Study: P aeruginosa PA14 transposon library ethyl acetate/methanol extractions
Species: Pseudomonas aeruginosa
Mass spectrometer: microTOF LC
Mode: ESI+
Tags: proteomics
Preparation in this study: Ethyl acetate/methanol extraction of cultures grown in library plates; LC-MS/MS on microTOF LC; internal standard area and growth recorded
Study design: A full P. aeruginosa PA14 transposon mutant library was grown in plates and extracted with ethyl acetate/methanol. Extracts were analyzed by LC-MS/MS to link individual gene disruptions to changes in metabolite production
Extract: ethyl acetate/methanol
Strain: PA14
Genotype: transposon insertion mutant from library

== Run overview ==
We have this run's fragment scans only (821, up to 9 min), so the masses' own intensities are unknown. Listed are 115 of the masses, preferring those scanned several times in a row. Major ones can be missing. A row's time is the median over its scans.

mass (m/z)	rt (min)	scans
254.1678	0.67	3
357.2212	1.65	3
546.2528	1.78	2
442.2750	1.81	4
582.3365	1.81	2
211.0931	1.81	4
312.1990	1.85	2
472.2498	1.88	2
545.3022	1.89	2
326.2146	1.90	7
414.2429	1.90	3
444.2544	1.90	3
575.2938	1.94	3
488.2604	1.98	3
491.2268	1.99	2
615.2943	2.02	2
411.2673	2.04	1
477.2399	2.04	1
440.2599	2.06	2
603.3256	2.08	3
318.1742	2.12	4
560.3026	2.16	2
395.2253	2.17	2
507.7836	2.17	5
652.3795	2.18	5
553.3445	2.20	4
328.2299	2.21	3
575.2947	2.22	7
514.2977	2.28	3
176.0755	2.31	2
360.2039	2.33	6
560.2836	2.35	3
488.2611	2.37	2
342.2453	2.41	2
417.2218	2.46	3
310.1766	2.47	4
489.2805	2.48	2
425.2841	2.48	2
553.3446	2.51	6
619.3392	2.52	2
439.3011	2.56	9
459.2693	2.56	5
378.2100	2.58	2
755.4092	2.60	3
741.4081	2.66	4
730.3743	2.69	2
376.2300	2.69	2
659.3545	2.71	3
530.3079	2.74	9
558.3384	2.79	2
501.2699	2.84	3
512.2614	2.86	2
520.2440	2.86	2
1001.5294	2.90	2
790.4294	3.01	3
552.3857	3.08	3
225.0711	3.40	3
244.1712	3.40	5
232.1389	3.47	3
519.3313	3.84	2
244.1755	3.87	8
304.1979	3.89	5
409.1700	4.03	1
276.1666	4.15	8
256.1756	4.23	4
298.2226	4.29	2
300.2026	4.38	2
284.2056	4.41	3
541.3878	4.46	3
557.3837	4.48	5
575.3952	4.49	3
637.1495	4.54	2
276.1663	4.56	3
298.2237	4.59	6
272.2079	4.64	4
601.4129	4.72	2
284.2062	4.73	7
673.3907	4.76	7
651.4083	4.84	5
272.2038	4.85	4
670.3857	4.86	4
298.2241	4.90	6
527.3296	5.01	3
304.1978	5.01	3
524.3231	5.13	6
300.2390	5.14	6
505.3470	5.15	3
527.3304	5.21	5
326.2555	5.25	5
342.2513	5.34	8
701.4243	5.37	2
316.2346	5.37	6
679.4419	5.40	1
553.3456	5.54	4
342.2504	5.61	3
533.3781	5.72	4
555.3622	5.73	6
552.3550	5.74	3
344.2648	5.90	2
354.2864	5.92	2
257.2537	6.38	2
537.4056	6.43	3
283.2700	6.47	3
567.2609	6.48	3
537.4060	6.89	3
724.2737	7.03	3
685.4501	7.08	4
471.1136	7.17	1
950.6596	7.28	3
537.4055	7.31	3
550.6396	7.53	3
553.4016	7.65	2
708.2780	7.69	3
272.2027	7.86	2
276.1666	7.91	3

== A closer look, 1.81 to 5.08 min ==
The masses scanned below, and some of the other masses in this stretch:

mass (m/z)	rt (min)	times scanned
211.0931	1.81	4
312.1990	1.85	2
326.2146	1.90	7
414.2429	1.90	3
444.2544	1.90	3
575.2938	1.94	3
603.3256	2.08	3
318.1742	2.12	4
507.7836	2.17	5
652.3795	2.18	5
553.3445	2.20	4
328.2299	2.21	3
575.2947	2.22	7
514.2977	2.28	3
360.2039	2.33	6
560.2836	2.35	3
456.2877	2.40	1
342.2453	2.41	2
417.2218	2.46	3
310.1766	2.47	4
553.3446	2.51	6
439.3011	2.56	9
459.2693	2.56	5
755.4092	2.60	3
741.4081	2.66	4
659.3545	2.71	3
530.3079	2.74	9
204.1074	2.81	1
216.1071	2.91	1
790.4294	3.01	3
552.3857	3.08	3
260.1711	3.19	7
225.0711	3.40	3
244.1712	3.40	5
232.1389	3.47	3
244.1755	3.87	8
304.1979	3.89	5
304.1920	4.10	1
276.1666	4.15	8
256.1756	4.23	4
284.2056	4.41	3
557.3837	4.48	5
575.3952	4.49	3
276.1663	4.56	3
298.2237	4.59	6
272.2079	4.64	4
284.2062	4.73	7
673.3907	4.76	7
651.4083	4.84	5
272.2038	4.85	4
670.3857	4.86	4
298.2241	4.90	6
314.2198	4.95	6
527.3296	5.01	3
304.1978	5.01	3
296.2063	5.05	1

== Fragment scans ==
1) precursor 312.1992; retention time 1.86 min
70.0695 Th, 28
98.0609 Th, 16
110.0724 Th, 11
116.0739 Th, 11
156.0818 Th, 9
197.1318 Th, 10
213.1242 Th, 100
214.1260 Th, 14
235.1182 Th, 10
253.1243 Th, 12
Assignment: Tentative composition C20H26NO2+. A better scan would help confirm this. Much of the strong signal is not assigned to this ion.

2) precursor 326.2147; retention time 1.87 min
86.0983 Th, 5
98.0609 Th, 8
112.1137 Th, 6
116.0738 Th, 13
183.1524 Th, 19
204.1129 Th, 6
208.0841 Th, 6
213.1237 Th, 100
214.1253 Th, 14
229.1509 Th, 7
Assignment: Tentative composition C21H28NO2+. A better scan would help confirm this. Much of the strong signal is not assigned to this ion.

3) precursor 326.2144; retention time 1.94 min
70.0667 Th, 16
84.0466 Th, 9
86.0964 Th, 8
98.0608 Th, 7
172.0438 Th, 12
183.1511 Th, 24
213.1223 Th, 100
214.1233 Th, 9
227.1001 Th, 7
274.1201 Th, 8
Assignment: Tentative composition C21H28NO2+. A better scan would help confirm this. Much of the strong signal is not assigned to this ion.

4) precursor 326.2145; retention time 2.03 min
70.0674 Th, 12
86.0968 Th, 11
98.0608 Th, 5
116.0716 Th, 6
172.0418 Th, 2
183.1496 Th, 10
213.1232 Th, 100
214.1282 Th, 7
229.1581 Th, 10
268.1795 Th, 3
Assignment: Tentative composition C21H28NO2+. A better scan would help confirm this. Much of the strong signal is not assigned to this ion.

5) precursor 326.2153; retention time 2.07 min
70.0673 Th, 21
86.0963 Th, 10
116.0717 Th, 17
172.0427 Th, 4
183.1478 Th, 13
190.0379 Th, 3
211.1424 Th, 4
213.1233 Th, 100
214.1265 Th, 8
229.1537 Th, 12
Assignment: Tentative composition C21H28NO2+. A better scan would help confirm this. Much of the strong signal is not assigned to this ion.

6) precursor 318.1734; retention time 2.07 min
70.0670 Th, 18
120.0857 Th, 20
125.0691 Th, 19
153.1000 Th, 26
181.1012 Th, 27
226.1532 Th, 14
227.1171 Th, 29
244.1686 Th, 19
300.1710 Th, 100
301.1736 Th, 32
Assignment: Tentative composition C18H24NO4+. A better scan would help confirm this. Much of the strong signal is not assigned to this ion.

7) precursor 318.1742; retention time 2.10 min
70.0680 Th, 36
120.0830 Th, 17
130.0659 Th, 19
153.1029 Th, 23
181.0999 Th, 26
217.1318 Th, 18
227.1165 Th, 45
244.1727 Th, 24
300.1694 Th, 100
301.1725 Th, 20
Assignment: Tentative composition C18H24NO4+. A better scan would help confirm this. Much of the strong signal is not assigned to this ion.

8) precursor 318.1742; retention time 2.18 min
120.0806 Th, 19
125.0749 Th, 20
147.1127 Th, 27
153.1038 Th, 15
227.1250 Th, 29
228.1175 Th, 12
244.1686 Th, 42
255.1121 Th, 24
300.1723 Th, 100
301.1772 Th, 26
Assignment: Tentative composition C18H24NO4+. A better scan would help confirm this. Much of the strong signal is not assigned to this ion.

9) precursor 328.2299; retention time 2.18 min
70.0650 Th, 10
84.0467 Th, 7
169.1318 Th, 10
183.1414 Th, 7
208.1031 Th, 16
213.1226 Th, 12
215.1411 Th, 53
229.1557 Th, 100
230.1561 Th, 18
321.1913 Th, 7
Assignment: Tentative composition C21H30NO2+. This spectrum alone may not be enough to confirm it. Much of the strong signal is not assigned to this ion.

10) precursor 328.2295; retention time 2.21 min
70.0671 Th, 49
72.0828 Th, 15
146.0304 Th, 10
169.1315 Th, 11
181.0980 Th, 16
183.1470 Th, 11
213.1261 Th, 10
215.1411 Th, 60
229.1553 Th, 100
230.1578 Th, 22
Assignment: Tentative composition C21H30NO2+. This spectrum alone may not be enough to confirm it. Much of the strong signal is not assigned to this ion.

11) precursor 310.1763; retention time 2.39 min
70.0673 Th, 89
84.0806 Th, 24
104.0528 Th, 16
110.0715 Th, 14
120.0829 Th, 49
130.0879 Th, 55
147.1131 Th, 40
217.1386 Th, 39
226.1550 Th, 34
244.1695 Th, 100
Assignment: Tentative composition C15H24N3O4+. This spectrum alone may not be enough to confirm it. Much of the strong signal is not assigned to this ion.

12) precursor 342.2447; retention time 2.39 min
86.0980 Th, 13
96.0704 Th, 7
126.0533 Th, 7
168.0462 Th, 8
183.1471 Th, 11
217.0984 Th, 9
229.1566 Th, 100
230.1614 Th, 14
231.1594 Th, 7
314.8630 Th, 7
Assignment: Tentative composition C22H32NO2+. A better scan would help confirm this.
Peaks:
- 86.0980 C5H12N+
- 126.0533 C6H8NO2+
- 168.0462 C11H6NO+
- 229.1566 C16H21O+

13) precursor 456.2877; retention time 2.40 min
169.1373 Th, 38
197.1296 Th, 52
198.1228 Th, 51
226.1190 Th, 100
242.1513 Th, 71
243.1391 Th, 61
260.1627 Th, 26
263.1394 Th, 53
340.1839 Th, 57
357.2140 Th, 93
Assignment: Likely formula C21H37N5O6 ([M+H]+, ion C21H38N5O6+). A better scan would help confirm this.
Peaks:
- 197.1296 C10H17N2O2+
- 198.1228 C9H16N3O2+
- 226.1190 C10H16N3O3+
- 243.1391 C16H19O2+
- 263.1394 C14H19N2O3+
- 340.1839 C16H26N3O5+
- 357.2140 C16H29N4O5+ (loss of C5H9NO)
Chance of each structure for C21H37N5O6 [M+H]+:
- CC(C)CC(NC(=O)C(CCC(N)=O)NC(=O)C1CCCN1C(=O)C(N)C(C)C)C(=O)O (in silico), p=0.11
- CCC(C)C(NC(=O)C(CCC(N)=O)NC(=O)C1CCCN1C(=O)C(N)C(C)C)C(=O)O (in silico), p=0.04
- other, p=0.85

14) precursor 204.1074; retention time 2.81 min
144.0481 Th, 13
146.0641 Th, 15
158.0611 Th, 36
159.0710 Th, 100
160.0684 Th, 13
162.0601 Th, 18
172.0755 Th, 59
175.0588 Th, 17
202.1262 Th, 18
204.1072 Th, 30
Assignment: Reads as calcium adduct ion (CaC11H18N+). A better scan would help confirm this.

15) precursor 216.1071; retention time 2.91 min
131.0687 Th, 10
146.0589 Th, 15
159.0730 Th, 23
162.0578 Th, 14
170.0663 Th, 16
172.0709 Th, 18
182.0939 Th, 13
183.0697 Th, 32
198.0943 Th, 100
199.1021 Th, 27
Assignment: Reads as calcium adduct ion (CaC12H18N+). A better scan would help confirm this.

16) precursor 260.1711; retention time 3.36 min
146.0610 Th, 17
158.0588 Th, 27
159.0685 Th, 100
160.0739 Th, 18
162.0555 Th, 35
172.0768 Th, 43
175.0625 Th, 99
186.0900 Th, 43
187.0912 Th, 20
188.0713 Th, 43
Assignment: Reads as calcium adduct ion (CaC15H26N+).

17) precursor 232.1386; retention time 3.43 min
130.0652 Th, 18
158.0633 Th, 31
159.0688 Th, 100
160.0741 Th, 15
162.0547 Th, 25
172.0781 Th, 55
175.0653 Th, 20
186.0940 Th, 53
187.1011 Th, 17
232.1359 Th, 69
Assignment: Reads as calcium adduct ion (CaC13H22N+). A better scan would help confirm this.

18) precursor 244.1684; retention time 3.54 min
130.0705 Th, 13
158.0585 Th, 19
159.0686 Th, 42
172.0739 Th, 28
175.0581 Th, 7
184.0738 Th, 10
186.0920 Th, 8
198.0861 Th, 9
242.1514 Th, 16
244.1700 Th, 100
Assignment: Likely formula C16H21NO ([M+H]+, ion C16H22NO+).

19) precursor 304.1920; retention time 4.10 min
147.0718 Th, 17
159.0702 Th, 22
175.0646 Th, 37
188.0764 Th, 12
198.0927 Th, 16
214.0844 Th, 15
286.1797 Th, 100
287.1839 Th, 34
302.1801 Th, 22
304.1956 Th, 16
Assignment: Tentative composition C18H26NO3+. Much of the strong signal is not assigned to this ion.

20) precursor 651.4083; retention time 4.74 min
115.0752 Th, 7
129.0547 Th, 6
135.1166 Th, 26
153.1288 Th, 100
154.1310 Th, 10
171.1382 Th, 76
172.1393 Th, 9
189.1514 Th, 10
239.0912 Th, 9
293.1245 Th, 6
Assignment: Tentative composition C36H59O10+. A better scan would help confirm this.
Peaks:
- 115.0752 C6H11O2+
- 129.0547 C6H9O3+
- 135.1166 C10H15+
- 153.1288 C10H17O+
- 171.1382 C10H19O2+
- 239.0912 C12H15O5+
- 293.1245 C12H21O8+

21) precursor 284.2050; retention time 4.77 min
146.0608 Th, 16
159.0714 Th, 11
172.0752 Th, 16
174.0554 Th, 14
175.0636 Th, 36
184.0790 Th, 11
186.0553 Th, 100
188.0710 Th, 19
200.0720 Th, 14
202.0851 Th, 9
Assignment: Reads as calcium adduct ion (CaC13H30N3O+).

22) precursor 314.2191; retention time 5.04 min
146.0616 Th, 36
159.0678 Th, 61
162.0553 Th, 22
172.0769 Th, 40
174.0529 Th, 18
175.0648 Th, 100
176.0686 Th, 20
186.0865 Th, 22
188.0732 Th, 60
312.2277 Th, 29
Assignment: Reads as calcium adduct ion (CaC17H33NNa+).

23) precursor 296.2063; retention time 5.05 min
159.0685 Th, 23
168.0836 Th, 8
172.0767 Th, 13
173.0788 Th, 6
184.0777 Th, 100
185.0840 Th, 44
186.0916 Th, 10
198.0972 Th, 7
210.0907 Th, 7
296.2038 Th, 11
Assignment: Tentative composition C20H26NO+.
Peaks:
- 172.0767 C11H10NO+
- 184.0777 C12H10NO+
- 186.0916 C12H12NO+
- 210.0907 C14H12NO+ (loss of C6H14)
- 296.2038 precursor

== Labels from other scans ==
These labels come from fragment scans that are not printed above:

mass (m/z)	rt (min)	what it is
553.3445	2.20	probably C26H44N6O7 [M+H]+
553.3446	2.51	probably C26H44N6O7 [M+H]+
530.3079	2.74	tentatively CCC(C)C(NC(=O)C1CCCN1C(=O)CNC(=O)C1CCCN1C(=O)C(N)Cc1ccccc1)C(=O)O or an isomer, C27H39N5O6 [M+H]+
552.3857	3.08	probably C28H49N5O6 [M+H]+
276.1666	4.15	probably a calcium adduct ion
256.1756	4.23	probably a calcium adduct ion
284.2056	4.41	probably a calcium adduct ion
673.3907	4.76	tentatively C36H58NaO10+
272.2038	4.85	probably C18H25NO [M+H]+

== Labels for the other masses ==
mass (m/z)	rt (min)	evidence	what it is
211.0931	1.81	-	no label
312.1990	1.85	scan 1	tentatively C20H26NO2+ (the spectrum may be mixed)
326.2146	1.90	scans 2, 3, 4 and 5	tentatively C21H28NO2+ (the spectrum may be mixed)
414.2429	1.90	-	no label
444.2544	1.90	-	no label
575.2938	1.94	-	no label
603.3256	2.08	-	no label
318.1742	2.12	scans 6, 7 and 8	tentatively C18H24NO4+ (the spectrum may be mixed)
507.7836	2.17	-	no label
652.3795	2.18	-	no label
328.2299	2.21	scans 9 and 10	tentatively C21H30NO2+ (the spectrum may be mixed)
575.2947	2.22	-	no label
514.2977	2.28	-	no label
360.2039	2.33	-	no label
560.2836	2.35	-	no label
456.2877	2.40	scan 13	probably C21H37N5O6 [M+H]+
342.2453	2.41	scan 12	tentatively C22H32NO2+
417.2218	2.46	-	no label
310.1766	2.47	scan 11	tentatively C15H24N3O4+ (the spectrum may be mixed)
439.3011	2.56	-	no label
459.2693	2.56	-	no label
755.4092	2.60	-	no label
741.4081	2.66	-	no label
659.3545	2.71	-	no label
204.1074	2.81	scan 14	probably a calcium adduct ion
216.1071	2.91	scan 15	probably a calcium adduct ion
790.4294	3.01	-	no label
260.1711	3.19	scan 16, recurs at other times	probably a calcium adduct ion (perhaps background, or a peak's tail)
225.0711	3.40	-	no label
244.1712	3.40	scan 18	probably C16H21NO [M+H]+
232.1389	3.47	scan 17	probably a calcium adduct ion
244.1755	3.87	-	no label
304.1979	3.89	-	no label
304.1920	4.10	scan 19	tentatively C18H26NO3+ (the spectrum may be mixed)
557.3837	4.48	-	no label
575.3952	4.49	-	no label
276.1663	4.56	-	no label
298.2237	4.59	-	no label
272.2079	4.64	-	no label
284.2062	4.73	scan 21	probably a calcium adduct ion
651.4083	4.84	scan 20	tentatively C36H59O10+
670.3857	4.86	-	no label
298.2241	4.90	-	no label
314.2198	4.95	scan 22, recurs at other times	probably a calcium adduct ion (perhaps background, or a peak's tail)
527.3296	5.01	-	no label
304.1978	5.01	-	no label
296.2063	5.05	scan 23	tentatively C20H26NO+